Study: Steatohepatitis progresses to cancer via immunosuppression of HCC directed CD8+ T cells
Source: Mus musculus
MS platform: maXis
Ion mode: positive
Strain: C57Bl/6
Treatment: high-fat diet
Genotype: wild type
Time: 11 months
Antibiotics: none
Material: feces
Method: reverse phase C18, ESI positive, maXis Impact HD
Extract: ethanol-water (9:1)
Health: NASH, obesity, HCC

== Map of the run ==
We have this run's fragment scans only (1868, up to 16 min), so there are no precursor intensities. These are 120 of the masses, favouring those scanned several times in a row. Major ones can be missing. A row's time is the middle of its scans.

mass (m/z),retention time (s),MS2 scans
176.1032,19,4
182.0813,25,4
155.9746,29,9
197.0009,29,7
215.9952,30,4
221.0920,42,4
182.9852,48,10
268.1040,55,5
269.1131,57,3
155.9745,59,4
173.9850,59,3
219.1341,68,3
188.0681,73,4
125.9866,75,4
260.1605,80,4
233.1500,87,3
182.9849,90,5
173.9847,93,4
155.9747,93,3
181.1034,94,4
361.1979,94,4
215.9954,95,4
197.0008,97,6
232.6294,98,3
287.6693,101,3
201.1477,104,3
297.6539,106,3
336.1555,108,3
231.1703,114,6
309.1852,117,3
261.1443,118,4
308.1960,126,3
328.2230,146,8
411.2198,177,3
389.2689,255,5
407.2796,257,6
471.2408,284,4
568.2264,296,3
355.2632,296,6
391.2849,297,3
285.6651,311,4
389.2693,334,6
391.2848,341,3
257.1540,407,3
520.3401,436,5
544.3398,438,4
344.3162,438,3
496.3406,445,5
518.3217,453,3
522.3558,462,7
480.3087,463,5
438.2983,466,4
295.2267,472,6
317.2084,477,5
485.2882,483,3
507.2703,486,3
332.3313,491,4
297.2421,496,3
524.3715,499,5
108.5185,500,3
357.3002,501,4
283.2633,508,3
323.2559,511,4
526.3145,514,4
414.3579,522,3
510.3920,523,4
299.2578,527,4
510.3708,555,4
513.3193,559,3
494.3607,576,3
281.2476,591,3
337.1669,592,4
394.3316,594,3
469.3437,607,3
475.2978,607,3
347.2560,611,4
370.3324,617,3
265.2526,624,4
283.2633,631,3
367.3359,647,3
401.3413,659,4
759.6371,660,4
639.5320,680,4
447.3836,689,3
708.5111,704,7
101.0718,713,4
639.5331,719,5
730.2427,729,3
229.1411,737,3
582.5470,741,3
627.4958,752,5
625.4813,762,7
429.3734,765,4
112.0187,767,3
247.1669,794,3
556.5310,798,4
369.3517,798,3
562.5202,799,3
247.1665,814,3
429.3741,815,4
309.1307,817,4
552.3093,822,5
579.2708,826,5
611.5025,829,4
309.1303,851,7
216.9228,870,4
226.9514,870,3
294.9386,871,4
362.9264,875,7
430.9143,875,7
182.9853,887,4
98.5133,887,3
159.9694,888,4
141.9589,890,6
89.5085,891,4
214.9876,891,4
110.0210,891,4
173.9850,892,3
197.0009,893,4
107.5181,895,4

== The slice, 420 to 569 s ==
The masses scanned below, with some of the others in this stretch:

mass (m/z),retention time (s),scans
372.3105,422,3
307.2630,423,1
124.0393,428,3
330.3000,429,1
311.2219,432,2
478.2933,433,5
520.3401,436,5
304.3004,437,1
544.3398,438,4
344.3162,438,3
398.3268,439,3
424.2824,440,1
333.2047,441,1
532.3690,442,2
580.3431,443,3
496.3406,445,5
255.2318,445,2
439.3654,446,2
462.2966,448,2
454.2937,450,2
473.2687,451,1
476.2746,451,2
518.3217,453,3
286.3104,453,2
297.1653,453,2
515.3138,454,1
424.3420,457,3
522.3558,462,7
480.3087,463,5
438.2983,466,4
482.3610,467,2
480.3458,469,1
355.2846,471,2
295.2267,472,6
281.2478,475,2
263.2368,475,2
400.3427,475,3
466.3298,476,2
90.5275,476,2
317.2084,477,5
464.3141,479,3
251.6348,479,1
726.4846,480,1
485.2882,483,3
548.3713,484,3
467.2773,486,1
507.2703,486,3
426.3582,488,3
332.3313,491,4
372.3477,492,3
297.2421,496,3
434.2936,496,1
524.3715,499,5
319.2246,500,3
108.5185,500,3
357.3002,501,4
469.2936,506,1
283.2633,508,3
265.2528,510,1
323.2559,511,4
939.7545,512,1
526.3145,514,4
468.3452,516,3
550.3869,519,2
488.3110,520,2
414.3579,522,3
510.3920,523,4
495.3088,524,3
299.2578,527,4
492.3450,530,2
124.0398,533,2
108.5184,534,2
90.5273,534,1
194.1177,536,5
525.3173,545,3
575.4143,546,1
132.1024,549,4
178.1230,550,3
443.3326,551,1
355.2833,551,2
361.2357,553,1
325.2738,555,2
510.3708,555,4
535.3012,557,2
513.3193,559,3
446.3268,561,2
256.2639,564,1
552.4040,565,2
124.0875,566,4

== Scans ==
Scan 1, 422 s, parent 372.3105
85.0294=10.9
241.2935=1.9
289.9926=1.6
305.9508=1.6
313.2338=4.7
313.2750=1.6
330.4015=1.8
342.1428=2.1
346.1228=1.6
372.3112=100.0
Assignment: Ion formula probably C21H42NO4+.

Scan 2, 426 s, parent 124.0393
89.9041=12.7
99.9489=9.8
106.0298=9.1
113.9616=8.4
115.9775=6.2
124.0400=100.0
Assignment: Likely formula C6H5NO2 ([M+H]+, ion C6H6NO2+).

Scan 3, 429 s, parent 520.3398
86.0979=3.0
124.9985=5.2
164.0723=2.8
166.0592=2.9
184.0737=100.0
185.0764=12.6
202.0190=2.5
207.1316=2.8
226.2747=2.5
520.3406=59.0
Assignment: Likely formula C26H50NO7P ([M+H]+, ion C26H51NO7P+). This scan alone may not settle the call. Estimated probability 0.78.
Fragment ions: 184.0737 = C5H15NO4P+ | 520.3406 = precursor

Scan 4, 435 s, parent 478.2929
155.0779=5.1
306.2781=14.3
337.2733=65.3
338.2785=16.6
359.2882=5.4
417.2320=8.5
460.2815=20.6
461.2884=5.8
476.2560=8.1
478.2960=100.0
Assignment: Level 3: LPE 18:2 | C23H44NO7P | [M+H]+. The chain is known only by its carbons and double bonds.

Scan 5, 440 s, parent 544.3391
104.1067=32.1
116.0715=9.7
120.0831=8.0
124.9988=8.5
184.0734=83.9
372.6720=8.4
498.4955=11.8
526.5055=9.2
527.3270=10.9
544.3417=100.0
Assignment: Fragments are those of a lysophosphatidylcholine. Mass fits LPC 20:4, C28H50NO7P, as [M+H]+.
Fragment ions: 104.1067 = C5H14NO+ | 116.0715 = C5H10NO2+ | 184.0734 = C5H15NO4P+ | 544.3417 = precursor

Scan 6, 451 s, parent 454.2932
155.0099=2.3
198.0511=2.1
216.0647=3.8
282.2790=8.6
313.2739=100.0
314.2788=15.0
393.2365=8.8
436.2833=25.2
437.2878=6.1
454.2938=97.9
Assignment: Level 3: LPE 16:0 | C21H44NO7P | [M+H]+.
Fragment ions: 282.2790 = C18H36NO+ | 313.2739 = C19H37O3+ | 436.2833 = C21H43NO6P+ (H2O lost) | 454.2938 = precursor

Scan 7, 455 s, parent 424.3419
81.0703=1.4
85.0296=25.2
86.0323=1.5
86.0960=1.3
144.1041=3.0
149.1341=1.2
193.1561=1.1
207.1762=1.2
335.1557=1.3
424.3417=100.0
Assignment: The ion is C25H46NO4+. Estimated probability 0.98. Likely class: Fatty Acyls.
Fragment ions: 81.0703 = C6H9+ | 85.0296 = C4H5O2+ | 86.0960 = C5H12N+ | 424.3417 = precursor

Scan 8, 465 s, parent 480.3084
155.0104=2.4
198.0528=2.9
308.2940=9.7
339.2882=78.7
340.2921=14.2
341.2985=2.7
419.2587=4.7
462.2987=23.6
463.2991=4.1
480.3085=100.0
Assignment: lysophosphatidylethanolamine; LPE 18:1; C23H46NO7P; [M+H]+. Double-bond position and branching are not determined.
Fragment ions: 419.2587 = C21H40O6P+ (C2H7NO lost) | 462.2987 = C23H45NO6P+ (H2O lost) | 480.3085 = precursor

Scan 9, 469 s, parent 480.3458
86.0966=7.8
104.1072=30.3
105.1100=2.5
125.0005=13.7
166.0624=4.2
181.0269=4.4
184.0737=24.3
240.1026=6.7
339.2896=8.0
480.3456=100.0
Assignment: Likely formula C24H50NO6P ([M+H]+, ion C24H51NO6P+). Estimated probability 0.94.
Fragment ions: 86.0966 = C5H12N+ | 104.1072 = C5H14NO+ | 125.0005 = C2H6O4P+ | 166.0624 = C5H13NO3P+ | 181.0269 = C5H10O5P+ | 184.0737 = C5H15NO4P+ | 339.2896 = C21H39O3+ | 480.3456 = precursor

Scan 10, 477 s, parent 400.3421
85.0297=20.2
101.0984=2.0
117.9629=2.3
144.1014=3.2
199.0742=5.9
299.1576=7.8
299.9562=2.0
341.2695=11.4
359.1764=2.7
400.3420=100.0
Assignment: acylcarnitine; CAR 16:0; C23H45NO4; [M+H]+. The spectrum gives chain length, not branching or attachment site.
Fragment ions: 144.1014 = C7H14NO2+ | 341.2695 = C20H37O4+ (C3H9N lost) | 400.3420 = precursor

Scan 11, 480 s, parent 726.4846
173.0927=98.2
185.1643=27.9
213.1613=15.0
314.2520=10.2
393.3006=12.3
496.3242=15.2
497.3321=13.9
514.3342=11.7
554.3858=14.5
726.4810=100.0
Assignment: By mass alone: 173.0927 C7H13N2O3+.

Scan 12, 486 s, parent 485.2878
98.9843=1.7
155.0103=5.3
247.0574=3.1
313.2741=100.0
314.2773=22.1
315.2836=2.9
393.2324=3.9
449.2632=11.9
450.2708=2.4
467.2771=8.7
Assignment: Lipid LPG 16:0 (C22H45O9P, [M+H]+), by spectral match.
Fragment ions: 155.0103 = C3H8O5P+ | 313.2741 = C19H37O3+

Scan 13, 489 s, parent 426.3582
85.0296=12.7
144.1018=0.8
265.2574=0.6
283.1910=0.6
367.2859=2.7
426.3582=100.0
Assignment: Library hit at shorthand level: CAR 18:1 | C25H47NO4 | [M+H]+.
Fragment ions: 85.0296 = C4H5O2+ | 144.1018 = C7H14NO2+ | 283.1910 = C16H27O4+ | 367.2859 = C22H39O4+ (C3H9N lost) | 426.3582 = precursor

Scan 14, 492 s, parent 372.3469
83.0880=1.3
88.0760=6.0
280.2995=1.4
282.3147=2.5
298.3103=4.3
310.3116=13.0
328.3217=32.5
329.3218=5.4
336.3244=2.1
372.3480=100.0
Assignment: The ion is C22H46NO3+. Estimated probability 0.99.
Fragment ions: 88.0760 = C4H10NO+ | 298.3103 = C19H40NO+ (C3H6O2 lost) | 310.3116 = C20H40NO+ (C2H6O2 lost) | 328.3217 = C20H42NO2+ (C2H4O lost) | 372.3480 = precursor

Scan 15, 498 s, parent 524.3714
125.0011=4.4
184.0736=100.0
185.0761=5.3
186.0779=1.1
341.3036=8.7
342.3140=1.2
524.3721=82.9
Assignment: The ion is C26H55NO7P+. Estimated probability 1.00.
Fragment ions: 125.0011 = C2H6O4P+ | 184.0736 = C5H15NO4P+ | 524.3721 = precursor

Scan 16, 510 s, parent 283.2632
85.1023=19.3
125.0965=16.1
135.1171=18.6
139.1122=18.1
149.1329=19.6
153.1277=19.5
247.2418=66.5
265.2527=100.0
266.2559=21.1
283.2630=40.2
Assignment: The ion is C18H35O2+. Estimated probability 1.00.
Fragment ions: 85.1023 = C6H13+ | 125.0965 = C8H13O+ | 135.1171 = C10H15+ | 139.1122 = C9H15O+ | 149.1329 = C11H17+ | 153.1277 = C10H17O+ | 247.2418 = C18H31+ (2 H2O lost) | 265.2527 = C18H33O+ (H2O lost) | 283.2630 = precursor

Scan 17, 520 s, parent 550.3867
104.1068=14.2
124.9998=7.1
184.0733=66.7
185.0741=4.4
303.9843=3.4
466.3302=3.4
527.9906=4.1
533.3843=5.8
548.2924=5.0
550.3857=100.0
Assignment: Level 3: LPC 20:1 | C28H56NO7P | [M+H]+. The chain is known only by its carbons and double bonds.
Fragment ions: 104.1068 = C5H14NO+ | 124.9998 = C2H6O4P+ | 184.0733 = C5H15NO4P+ | 466.3302 = C23H49NO6P+ (C5H8O lost) | 550.3857 = precursor

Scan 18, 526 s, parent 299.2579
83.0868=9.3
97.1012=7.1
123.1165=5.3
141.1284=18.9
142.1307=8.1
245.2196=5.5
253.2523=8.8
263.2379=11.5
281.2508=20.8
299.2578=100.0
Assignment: The ion is C18H35O3+.

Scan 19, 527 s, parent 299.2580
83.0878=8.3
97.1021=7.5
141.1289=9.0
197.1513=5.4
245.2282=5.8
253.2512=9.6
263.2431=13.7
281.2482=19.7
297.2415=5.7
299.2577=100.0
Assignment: The ion is C18H35O3+. This scan alone may not settle the call.

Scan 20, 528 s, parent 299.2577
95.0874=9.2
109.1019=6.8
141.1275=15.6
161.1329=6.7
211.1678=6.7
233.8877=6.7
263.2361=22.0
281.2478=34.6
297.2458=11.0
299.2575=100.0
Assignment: The ion is C18H35O3+.

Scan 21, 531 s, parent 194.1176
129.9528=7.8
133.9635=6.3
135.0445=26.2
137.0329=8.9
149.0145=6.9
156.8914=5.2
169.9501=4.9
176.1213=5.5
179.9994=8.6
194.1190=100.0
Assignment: Ion formula probably C11H16NO2+.

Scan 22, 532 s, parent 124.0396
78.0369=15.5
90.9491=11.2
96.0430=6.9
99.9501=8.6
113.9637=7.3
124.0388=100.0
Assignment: The ion is C6H6NO2+.

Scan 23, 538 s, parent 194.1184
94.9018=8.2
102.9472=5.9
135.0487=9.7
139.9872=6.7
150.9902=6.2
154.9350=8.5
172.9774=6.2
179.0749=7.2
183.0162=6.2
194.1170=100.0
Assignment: Ion formula probably C11H16NO2+. This scan alone may not settle the call.

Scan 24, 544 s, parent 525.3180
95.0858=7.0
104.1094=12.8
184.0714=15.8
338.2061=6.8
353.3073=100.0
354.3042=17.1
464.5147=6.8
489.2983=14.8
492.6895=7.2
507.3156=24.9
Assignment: Ion formula probably C25H50O9P+. Estimated probability 0.58.
Fragment ions: 95.0858 = C7H11+ | 353.3073 = C22H41O3+ | 489.2983 = C25H46O7P+ (2 H2O lost)

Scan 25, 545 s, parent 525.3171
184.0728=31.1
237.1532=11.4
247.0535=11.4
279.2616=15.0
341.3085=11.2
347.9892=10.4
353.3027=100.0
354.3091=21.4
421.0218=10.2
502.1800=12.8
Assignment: Unknown.

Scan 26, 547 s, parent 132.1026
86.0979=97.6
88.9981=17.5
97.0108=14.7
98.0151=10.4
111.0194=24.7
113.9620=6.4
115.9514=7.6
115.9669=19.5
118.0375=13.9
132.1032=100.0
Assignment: Ion formula probably C6H14NO2+. This scan alone may not settle the call.

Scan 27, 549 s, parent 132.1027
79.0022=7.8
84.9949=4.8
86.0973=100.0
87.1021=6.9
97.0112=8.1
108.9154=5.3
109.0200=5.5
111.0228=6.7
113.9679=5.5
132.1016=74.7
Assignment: Precursor loses CH2O2 to 86.0973. By mass alone: 86.0973 C5H12N+. Possible markers: 86.0973 (leucine or isoleucine immonium).

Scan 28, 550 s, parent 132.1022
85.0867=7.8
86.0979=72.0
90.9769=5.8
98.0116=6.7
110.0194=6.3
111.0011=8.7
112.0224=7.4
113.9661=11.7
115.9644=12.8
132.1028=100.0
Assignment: The ion is C6H14NO2+. This scan alone may not settle the call.

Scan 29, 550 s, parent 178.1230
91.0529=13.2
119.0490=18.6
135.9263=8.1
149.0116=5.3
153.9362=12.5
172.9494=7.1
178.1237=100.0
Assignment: Ion formula probably C11H16NO+. This scan alone may not settle the call.

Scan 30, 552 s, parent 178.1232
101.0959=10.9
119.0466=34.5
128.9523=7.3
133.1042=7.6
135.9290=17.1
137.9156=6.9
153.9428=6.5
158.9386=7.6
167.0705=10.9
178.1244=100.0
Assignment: The ion is C11H16NO+. This scan alone may not settle the call.

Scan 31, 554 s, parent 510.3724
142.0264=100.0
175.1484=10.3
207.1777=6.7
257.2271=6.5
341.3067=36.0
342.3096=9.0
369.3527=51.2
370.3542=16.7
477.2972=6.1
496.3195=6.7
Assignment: [M+H]+ of C29H52NO4P; a weak lead is CC(C)CCCC(C)C1CCC2C3CC=C4CC(OP(=O)(O)OCCN)CCC4(C)C3CCC12C or something close to it. Estimated probability 0.58.
Candidates for C29H52NO4P [M+H]+, with the chance of each: CC(C)CCCC(C)C1CCC2C3CC=C4CC(OP(=O)(O)OCCN)CCC4(C)C3CCC12C: 15% | none of these: 85%
Fragment ions: 142.0264 = C2H9NO4P+ | 175.1484 = C13H19+ | 257.2271 = C19H29+ | 369.3527 = C27H45+

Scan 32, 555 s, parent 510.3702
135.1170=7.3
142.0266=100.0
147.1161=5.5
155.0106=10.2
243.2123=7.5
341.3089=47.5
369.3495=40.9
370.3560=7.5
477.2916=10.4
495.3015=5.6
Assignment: [M+H]+ of C29H52NO4P; probably CC(C)CCCC(C)C1CCC2C3CC=C4CC(OP(=O)(O)OCCN)CCC4(C)C3CCC12C or a near isomer. This scan alone may not settle the call. Estimated probability 0.70.
Candidates, with the chance of each: CC(C)CCCC(C)C1CCC2C3CC=C4CC(OP(=O)(O)OCCN)CCC4(C)C3CCC12C as [M+H]+: 19% | CC(C)CCCC(C)C1CCC2C3CC=C4CC(OP5(=O)OCCO5)CCC4(C)C3CCC12C as [M+NH4]+: 4% | none of these: 77%
Fragment ions: 135.1170 = C10H15+ | 142.0266 = C2H9NO4P+ | 243.2123 = C18H27+ | 341.3089 = C24H39N+•

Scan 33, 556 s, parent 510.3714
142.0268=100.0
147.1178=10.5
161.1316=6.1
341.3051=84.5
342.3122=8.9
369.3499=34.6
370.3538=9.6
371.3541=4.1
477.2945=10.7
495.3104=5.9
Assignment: The ion is C29H53NO4P+. This scan alone may not settle the call.

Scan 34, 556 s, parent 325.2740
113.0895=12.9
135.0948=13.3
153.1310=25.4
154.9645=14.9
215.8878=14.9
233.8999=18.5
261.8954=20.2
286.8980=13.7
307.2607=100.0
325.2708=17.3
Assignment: Ion formula probably C20H37O3+. This scan alone may not settle the call. Some main peaks are unassigned, so the spectrum may be mixed.

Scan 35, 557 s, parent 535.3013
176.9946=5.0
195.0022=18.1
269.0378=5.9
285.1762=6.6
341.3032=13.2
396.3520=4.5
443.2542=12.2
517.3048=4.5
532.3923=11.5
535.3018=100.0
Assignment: Ion formula probably C24H49NaO9P+.

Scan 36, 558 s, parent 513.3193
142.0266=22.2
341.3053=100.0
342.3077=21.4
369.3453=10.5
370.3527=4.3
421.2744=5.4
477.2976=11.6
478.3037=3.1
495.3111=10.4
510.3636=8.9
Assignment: Tentatively the lipid LPG 18:0 (C24H49O9P, [M+H]+). Estimated probability 0.65.
Fragment ions: 142.0266 = C6H6O4+• | 341.3053 = C21H41O3+ | 421.2744 = C21H42O6P+ (C3H8O3 lost) | 477.2976 = C24H46O7P+ (2 H2O lost) | 495.3111 = C24H48O8P+ (H2O lost)

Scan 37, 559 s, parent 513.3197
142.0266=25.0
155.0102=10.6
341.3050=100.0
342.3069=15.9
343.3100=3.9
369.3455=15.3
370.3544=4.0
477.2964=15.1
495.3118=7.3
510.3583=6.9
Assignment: Tentatively the lipid LPG 18:0 (C24H49O9P, [M+H]+). Estimated probability 0.64.
Fragment ions: 142.0266 = C6H6O4+• | 155.0102 = C3H8O5P+ | 341.3050 = C21H41O3+

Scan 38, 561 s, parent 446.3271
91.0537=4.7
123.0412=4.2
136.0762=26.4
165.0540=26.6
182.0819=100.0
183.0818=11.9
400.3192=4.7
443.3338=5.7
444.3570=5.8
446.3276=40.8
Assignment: The ion is C27H44NO4+. This scan alone may not settle the call. Estimated probability 0.95.
Fragment ions: 91.0537 = C7H7+ | 136.0762 = C8H10NO+ | 182.0819 = C9H12NO3+ | 183.0818 = C13H11O+

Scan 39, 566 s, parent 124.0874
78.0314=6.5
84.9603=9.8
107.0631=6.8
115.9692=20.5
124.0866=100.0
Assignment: Ion formula probably C6H10N3+. This scan alone may not settle the call.

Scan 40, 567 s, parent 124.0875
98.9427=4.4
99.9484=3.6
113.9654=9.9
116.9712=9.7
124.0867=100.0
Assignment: Ion formula probably C6H10N3+. This scan alone may not settle the call.

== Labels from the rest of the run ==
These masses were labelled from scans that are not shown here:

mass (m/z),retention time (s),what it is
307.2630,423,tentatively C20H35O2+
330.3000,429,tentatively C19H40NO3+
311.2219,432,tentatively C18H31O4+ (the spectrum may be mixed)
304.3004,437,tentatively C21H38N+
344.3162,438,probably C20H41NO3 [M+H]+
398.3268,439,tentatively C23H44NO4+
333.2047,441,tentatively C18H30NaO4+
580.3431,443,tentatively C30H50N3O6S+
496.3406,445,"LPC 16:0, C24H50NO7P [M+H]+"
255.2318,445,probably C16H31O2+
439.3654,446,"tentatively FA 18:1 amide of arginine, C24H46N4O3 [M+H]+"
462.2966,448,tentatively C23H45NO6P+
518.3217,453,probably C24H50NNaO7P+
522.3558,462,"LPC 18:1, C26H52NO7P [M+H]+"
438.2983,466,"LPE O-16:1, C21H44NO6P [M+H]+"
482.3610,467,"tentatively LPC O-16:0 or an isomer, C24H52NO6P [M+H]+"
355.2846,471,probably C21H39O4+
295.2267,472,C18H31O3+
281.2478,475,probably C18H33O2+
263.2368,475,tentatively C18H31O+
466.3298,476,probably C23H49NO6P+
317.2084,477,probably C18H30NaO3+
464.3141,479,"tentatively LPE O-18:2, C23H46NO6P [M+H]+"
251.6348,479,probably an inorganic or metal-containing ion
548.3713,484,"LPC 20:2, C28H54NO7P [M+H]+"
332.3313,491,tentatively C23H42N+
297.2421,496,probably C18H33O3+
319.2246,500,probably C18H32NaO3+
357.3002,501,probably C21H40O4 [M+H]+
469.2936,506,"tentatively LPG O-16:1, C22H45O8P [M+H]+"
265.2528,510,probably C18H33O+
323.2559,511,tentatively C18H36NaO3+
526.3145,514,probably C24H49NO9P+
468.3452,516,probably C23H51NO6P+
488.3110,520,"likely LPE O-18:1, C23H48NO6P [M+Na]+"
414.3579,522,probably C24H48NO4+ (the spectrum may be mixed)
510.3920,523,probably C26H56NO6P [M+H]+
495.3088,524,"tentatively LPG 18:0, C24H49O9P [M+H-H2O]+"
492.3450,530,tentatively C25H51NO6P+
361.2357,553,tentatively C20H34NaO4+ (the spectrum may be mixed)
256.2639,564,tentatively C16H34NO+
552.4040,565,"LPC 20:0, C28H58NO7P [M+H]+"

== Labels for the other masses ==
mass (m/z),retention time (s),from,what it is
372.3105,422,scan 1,tentatively C21H42NO4+
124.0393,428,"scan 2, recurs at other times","probably C6H5NO2 [M+H]+ (perhaps background, or a peak's tail)"
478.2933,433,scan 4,"LPE 18:2, C23H44NO7P [M+H]+"
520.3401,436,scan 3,probably C26H50NO7P [M+H]+
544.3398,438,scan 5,"LPC 20:4, C28H50NO7P [M+H]+"
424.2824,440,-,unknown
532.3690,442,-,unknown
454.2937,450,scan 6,"LPE 16:0, C21H44NO7P [M+H]+"
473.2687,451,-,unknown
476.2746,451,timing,probably [M+Na]+ of the molecule that gives 454.2937 (LPE 16:0)
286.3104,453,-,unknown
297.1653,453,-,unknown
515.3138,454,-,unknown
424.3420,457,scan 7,C25H46NO4+
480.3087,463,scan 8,"LPE 18:1, C23H46NO7P [M+H]+"
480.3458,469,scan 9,probably C24H50NO6P [M+H]+
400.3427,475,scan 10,"CAR 16:0, C23H45NO4 [M+H]+"
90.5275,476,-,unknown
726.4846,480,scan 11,unknown
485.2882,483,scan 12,"putatively LPG 16:0, C22H45O9P [M+H]+"
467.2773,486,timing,probably [M+H-H2O]+ of the molecule that gives 485.2882 (putatively LPG 16:0)
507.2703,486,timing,probably [M+Na]+ of the molecule that gives 485.2882 (putatively LPG 16:0)
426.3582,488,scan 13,"putatively CAR 18:1, C25H47NO4 [M+H]+"
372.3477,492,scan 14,C22H46NO3+
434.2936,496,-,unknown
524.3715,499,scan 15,C26H55NO7P+
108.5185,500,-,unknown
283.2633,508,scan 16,C18H35O2+
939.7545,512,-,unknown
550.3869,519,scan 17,"LPC 20:1, C28H56NO7P [M+H]+"
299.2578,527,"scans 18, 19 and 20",probably C18H35O3+
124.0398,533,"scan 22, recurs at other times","probably C6H6NO2+ (perhaps background, or a peak's tail)"
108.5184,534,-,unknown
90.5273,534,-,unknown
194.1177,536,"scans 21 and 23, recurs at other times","tentatively C11H16NO2+ (perhaps background, or a peak's tail)"
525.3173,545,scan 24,tentatively C25H50O9P+
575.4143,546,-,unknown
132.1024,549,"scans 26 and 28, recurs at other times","tentatively C6H14NO2+ (perhaps background, or a peak's tail)"
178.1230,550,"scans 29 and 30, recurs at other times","tentatively C11H16NO+ (perhaps background, or a peak's tail)"
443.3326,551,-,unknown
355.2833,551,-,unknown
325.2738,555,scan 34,tentatively C20H37O3+ (the spectrum may be mixed)
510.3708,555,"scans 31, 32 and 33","likely CC(C)CCCC(C)C1CCC2C3CC=C4CC(OP(=O)(O)OCCN)CCC4(C)C3CCC12C or an isomer, C29H52NO4P [M+H]+"
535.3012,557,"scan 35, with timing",probably [M+Na]+ of the molecule that gives 513.3193 (tentatively LPG 18:0)
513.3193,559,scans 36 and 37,"tentatively LPG 18:0, C24H49O9P [M+H]+"
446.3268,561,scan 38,probably C27H44NO4+
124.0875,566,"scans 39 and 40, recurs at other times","tentatively C6H10N3+ (perhaps background, or a peak's tail)"

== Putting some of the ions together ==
- At 450 s, 2 masses probably come from one molecule, LPE 16:0 (C21H44NO7P): 454.2937 [M+H]+ and 476.2746 [M+Na]+.
- At 483 s, 3 masses probably come from one molecule, putatively LPG 16:0 (C22H45O9P): 485.2882 [M+H]+, 507.2703 [M+Na]+ and 467.2773 [M+H-H2O]+.
- At 559 s, 2 masses probably come from one molecule, tentatively LPG 18:0 (C24H49O9P): 513.3193 [M+H]+ and 535.3012 [M+Na]+.